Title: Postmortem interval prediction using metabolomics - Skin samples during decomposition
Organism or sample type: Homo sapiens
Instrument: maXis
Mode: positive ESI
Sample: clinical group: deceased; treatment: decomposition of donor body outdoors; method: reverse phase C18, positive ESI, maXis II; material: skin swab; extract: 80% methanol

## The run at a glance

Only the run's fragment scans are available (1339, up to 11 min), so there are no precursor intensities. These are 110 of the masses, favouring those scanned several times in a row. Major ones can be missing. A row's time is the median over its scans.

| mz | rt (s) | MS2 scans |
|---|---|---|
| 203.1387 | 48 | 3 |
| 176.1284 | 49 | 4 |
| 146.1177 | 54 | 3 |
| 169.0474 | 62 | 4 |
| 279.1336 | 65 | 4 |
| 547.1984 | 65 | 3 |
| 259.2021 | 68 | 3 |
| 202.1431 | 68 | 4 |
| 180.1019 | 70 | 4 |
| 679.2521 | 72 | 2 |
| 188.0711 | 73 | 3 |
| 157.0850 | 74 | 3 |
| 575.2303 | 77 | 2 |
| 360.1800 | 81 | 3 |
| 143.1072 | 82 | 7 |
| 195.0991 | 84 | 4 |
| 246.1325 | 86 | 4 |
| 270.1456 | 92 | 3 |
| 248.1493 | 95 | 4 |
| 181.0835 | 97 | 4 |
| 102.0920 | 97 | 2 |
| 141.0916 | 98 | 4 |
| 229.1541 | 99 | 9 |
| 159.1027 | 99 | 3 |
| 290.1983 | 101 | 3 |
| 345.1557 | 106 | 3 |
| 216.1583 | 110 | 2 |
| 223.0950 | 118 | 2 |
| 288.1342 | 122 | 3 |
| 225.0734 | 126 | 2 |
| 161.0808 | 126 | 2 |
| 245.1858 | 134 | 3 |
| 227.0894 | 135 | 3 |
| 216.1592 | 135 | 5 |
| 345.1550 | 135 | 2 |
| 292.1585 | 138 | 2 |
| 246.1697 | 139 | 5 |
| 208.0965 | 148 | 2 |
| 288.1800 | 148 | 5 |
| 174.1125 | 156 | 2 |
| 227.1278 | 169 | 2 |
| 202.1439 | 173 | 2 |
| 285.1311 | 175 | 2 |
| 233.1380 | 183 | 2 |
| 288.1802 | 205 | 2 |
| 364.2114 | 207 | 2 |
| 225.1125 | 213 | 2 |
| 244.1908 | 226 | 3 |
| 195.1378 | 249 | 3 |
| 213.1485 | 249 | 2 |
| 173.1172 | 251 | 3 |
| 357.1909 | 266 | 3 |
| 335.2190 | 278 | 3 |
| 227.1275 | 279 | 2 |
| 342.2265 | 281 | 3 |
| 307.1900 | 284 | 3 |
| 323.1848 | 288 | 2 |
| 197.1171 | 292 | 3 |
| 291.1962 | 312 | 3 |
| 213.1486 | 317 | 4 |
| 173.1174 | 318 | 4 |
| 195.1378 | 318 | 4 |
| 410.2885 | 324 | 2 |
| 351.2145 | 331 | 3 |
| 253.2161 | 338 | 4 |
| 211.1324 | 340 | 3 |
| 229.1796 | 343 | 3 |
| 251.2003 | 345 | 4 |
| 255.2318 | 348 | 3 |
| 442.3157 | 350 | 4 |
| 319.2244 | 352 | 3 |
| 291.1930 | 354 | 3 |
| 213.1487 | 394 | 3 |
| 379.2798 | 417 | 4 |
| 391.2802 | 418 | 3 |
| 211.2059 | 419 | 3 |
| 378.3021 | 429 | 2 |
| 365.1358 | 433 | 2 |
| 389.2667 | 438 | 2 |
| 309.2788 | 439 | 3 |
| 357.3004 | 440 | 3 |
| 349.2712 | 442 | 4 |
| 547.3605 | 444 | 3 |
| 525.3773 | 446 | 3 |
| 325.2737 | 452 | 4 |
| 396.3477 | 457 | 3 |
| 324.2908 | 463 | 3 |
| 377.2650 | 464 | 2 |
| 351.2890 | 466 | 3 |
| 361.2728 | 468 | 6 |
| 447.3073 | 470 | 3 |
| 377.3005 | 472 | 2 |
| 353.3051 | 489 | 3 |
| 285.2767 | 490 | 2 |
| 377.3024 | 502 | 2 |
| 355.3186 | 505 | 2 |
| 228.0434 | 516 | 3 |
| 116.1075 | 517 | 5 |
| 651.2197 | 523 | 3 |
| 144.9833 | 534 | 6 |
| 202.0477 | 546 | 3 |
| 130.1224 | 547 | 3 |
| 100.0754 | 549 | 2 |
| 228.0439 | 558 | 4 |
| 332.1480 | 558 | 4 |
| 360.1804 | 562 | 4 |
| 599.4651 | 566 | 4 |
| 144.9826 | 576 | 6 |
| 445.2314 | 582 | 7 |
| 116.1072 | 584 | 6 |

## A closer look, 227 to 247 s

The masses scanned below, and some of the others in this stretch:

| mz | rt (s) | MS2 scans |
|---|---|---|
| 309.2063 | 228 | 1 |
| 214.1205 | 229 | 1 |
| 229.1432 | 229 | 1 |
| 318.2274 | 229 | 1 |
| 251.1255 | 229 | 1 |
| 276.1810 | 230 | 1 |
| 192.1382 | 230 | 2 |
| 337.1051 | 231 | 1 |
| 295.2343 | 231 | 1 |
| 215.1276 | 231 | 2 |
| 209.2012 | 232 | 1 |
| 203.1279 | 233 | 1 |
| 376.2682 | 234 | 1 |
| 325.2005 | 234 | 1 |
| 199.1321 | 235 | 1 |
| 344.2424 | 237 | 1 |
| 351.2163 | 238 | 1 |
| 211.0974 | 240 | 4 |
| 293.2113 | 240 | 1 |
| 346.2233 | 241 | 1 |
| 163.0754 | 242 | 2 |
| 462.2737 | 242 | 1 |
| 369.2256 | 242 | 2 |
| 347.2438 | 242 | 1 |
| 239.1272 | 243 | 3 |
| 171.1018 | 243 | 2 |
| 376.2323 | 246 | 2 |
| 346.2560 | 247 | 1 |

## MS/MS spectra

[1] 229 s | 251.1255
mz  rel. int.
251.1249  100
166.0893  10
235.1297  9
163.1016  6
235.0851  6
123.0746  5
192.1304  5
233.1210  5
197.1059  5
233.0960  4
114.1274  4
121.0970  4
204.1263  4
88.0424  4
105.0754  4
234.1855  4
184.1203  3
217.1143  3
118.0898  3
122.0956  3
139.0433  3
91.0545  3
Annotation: Ion formula probably C12H20NaO4+. Another ion of the same compound would help confirm this.

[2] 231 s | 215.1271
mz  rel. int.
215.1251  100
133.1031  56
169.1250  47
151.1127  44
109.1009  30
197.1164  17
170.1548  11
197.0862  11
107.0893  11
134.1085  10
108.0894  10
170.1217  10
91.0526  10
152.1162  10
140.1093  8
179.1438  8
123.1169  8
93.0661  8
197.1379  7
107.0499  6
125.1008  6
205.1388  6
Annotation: Precursor loses H2O to 197.1164, CH2O2 + H2O to 151.1127.

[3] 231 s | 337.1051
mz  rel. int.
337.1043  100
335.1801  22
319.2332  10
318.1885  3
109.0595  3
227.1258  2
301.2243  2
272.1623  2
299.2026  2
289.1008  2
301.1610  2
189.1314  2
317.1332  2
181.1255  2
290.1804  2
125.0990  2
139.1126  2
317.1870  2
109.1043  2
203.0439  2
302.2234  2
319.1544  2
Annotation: Ion formula probably C18H18NaO5+. Another ion of the same compound would help confirm this.

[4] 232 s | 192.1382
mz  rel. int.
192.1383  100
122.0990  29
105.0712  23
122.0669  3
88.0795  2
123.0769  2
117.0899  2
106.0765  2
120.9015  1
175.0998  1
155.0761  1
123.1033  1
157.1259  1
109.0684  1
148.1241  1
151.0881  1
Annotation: The ion is C12H18NO+. A better scan would help confirm this.

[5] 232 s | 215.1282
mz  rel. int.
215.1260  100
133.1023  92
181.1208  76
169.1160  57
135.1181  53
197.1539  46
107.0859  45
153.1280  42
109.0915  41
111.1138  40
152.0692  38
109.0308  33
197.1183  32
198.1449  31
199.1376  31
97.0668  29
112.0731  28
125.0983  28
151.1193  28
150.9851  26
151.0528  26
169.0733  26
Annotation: Ion formula probably C11H19O4+. A better scan would help confirm this.

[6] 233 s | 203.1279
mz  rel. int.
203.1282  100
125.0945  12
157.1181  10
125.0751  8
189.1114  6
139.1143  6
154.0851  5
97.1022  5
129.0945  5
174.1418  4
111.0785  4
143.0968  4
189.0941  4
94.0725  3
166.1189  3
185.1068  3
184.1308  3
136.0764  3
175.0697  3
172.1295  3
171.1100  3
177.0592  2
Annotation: The ion is C10H19O4+. A better scan would help confirm this.

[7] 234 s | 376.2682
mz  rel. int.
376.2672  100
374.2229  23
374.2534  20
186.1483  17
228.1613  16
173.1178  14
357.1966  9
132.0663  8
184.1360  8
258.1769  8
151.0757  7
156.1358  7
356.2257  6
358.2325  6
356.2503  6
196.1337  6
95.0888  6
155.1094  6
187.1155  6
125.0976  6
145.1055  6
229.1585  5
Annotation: Ion formula probably C19H38NO6+. The call may need more than this one scan.

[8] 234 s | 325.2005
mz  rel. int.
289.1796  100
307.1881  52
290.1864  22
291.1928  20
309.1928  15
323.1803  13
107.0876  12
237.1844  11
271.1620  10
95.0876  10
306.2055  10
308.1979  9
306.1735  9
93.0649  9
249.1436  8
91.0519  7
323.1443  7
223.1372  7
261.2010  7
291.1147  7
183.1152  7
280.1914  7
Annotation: Ion C18H29O5+, likely [M+H]+ of C18H28O5; structure open. A better scan would help confirm this.
Peaks:
- 237.1844 = C15H25O2+ loss of C3H4O3
- 289.1796 = C18H25O3+ loss of 2 H2O
- 307.1881 = C18H27O4+ loss of H2O

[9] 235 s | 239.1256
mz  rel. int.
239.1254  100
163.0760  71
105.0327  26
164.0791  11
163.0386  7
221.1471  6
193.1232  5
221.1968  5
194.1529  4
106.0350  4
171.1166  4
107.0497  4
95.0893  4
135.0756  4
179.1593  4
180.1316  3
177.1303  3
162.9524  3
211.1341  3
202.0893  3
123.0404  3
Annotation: Ion C13H19O4+, likely [M+H]+ of C13H18O4; structure open. Class: Benzene and substituted derivatives. A better scan would help confirm this.
Peaks:
- 105.0327 = C7H5O+ loss of C6H14O3
- 107.0497 = C7H7O+ loss of C6H12O3
- 163.0760 = C10H11O2+ loss of C3H8O2
- 193.1232 = C12H17O2+ loss of CH2O2
- 211.1341 = C12H19O3+ loss of CO
- 239.1254 = C13H19O4+ (precursor)

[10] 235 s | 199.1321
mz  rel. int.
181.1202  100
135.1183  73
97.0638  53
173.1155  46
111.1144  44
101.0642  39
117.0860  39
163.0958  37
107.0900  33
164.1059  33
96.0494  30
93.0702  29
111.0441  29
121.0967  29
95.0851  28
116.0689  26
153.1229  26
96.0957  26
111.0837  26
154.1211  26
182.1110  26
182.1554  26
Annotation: The ion is C11H19O3+.

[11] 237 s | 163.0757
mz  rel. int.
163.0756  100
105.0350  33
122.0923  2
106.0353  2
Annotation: The ion is C10H11O2+. A better scan would help confirm this.
Peaks:
- 105.0350 = C7H5O+ loss of C3H6O
- 163.0756 = C10H11O2+ (precursor)
Ranked candidates:
- Allyl benzoate, C=CCOC(=O)c1ccccc1 as [M+H]+: 34%
- Benzoylacetone, CC(=O)CC(=O)c1ccccc1 as [M+H]+: 10%
- 3-hydroxypropyl benzoate, O=C(OCCCO)c1ccccc1 as [M+H-H2O]+: 5%
- none of these: 51%

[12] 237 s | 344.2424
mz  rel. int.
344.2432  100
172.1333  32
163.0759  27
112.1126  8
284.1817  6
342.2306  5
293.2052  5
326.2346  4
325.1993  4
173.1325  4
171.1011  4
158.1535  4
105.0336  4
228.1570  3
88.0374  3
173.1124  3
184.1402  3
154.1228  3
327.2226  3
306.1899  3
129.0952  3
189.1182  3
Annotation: Ion formula probably C18H34NO5+.
Peaks:
- 105.0336 = C7H5O+
- 112.1126 = C7H14N+
- 154.1228 = C9H16NO+ loss of C9H18O4
- 158.1535 = C9H20NO+ loss of C9H14O4
- 163.0759 = C10H11O2+
- 171.1011 = C9H15O3+ loss of C9H19NO2
- 172.1333 = C9H18NO2+ loss of C9H16O3
- 173.1325 = C13H17+
- 326.2346 = C18H32NO4+ loss of H2O
- 344.2432 = C18H34NO5+ (precursor)

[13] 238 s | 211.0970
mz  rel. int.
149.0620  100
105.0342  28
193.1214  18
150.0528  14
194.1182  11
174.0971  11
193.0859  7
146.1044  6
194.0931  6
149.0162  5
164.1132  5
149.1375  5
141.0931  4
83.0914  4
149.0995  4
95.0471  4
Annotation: The ion is C11H15O4+. A better scan would help confirm this. Much of the strong signal is not assigned to this ion.

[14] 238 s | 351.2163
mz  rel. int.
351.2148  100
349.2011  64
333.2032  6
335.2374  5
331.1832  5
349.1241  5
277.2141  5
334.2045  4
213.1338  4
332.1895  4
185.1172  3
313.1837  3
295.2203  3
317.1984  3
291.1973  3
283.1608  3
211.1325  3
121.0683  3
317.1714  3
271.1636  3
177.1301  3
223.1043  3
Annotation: Ion formula probably C20H31O5+.

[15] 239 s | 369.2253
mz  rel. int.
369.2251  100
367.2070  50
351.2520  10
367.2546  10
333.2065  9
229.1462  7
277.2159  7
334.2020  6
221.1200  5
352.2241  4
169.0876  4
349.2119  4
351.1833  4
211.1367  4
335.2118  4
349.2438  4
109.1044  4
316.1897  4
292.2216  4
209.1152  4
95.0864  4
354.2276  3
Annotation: Precursor loses 2 H2O to 333.2065. Fragments with one fitting formula: 95.0864 C7H11+.

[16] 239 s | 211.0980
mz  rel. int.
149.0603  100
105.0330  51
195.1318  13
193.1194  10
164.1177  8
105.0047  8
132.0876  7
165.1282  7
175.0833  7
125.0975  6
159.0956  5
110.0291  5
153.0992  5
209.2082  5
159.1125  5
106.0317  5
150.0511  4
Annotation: Likely 2-(2-Hydroxyethoxy)ethyl benzoate, O=C(OCCOCCO)c1ccccc1 (C11H14O4, [M+H]+). Class: Benzene and substituted derivatives. A better scan would help confirm this.
Peaks:
- 105.0330 = C7H5O+ benzoyl
- 125.0975 = C8H13O+ loss of C3H2O3
- 149.0603 = C9H9O2+ (piece *CCOC(=O)c1ccccc1)
Ranked candidates for C11H14O4 [M+H]+:
- 2-(2-Hydroxyethoxy)ethyl benzoate, O=C(OCCOCCO)c1ccccc1: 75%
- none of these: 25%

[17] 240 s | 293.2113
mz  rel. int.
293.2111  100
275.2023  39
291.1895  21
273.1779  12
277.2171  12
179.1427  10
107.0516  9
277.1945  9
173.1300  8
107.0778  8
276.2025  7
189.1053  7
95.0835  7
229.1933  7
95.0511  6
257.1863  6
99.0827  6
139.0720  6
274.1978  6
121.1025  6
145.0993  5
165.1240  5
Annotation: Ion formula probably C18H29O3+.

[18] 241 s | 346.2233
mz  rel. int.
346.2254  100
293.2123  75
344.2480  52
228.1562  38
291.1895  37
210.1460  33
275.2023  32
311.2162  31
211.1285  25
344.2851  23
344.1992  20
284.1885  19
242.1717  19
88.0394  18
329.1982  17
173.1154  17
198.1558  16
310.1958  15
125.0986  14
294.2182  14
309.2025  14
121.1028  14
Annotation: Ion formula probably C17H32NO6+. The call may need more than this one scan.

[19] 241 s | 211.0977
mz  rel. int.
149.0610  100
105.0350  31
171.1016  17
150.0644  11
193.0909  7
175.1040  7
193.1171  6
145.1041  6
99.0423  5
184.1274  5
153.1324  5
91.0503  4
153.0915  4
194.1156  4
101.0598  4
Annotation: Likely 2-(2-Hydroxyethoxy)ethyl benzoate, O=C(OCCOCCO)c1ccccc1 (C11H14O4, [M+H]+). Class: Benzene and substituted derivatives. A better scan would help confirm this.
Peaks:
- 99.0423 = C5H7O2+ loss of C6H8O2
- 101.0598 = C5H9O2+ loss of C6H6O2
- 105.0350 = C7H5O+ benzoyl
- 149.0610 = C9H9O2+ (piece *CCOC(=O)c1ccccc1)
- 153.0915 = C9H13O2+ loss of C2H2O2
Ranked candidates for C11H14O4 [M+H]+:
- 2-(2-Hydroxyethoxy)ethyl benzoate, O=C(OCCOCCO)c1ccccc1: 75%
- none of these: 25%

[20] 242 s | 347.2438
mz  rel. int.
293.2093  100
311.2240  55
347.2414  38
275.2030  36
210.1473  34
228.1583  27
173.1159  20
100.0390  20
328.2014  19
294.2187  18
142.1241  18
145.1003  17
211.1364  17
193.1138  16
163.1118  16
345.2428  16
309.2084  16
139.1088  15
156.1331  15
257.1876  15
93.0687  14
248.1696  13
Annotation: Precursor loses 2 H2O to 311.2240. Fragments with one fitting formula: 142.1241 C8H16NO+. Candidate ion formulas, none certain: C19H31N4O2+, score 0.11.

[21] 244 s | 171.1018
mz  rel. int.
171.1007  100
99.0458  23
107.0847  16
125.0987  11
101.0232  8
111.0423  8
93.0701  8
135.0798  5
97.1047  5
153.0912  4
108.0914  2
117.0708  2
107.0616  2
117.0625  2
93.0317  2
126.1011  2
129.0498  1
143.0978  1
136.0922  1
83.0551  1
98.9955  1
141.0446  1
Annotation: Ion C9H15O3+, likely [M+H]+ of C9H14O3; structure open. A better scan would help confirm this.
Peaks:
- 93.0701 = C7H9+ loss of C2H6O3
- 99.0458 = C5H7O2+ loss of C4H8O
- 101.0232 = C4H5O3+ loss of C5H10
- 107.0847 = C8H11+ loss of CH2O2 + H2O
- 117.0708 = C9H9+ loss of 3 H2O
- 135.0798 = C9H11O+ loss of 2 H2O
- 153.0912 = C9H13O2+ loss of H2O
- 171.1007 = C9H15O3+ (precursor)
Ranked candidates for C9H14O3 [M+H]+:
- 4-methoxy-2-propyl-2,3-dihydropyran-6-one, CCCC1CC(OC)=CC(=O)O1: 10%
- none of these: 90%

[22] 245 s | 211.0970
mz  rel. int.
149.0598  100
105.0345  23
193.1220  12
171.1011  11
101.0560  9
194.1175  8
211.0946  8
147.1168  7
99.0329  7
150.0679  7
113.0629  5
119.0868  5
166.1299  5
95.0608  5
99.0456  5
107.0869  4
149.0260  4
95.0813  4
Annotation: Ion C11H15O4+, likely [M+H]+ of C11H14O4; structure open. A better scan would help confirm this.
Peaks:
- 99.0456 = C5H7O2+ loss of C6H8O2
- 105.0345 = C7H5O+ loss of C4H10O3
- 107.0869 = C8H11+ loss of C3H4O4
- 119.0868 = C9H11+ loss of C2H4O4
- 149.0598 = C9H9O2+ loss of C2H6O2
- 211.0946 = C11H15O4+ (precursor)
Ranked candidates for C11H14O4 [M+H]+:
- 2-(2-Hydroxyethoxy)ethyl benzoate, O=C(OCCOCCO)c1ccccc1: 30%
- none of these: 70%

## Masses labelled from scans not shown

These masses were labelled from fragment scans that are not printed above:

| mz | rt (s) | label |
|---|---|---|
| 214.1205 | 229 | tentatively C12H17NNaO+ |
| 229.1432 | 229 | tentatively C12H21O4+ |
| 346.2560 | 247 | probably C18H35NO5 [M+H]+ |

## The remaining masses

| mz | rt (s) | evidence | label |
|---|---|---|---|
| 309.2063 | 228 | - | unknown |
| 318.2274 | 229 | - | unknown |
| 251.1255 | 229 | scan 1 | tentatively C12H20NaO4+ |
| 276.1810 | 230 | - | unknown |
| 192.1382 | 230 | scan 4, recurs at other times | probably C12H18NO+ (perhaps background, or a peak's tail) |
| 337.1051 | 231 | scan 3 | tentatively C18H18NaO5+ |
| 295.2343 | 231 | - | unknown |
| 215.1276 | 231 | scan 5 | tentatively C11H19O4+ |
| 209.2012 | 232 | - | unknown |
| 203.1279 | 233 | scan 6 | probably C10H19O4+ |
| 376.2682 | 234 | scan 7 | tentatively C19H38NO6+ |
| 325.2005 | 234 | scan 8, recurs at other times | probably C18H28O5 [M+H]+ (perhaps background, or a peak's tail) |
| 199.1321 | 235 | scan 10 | probably C11H19O3+ |
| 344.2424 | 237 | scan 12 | tentatively C18H34NO5+ |
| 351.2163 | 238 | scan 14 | tentatively C20H31O5+ |
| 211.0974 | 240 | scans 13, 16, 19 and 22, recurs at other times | likely 2-(2-Hydroxyethoxy)ethyl benzoate, C11H14O4 [M+H]+, usually a lab contaminant (perhaps background, or a peak's tail) |
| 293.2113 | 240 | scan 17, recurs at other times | tentatively C18H29O3+ (perhaps background, or a peak's tail) |
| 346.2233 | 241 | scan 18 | tentatively C17H32NO6+ |
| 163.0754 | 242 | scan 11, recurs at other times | probably C10H11O2+ (perhaps background, or a peak's tail) |
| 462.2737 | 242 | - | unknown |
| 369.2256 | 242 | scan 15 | unknown |
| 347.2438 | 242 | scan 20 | unknown |
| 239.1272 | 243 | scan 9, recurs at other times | probably C13H18O4 [M+H]+ (perhaps background, or a peak's tail) |
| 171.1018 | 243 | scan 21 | probably C9H14O3 [M+H]+ |
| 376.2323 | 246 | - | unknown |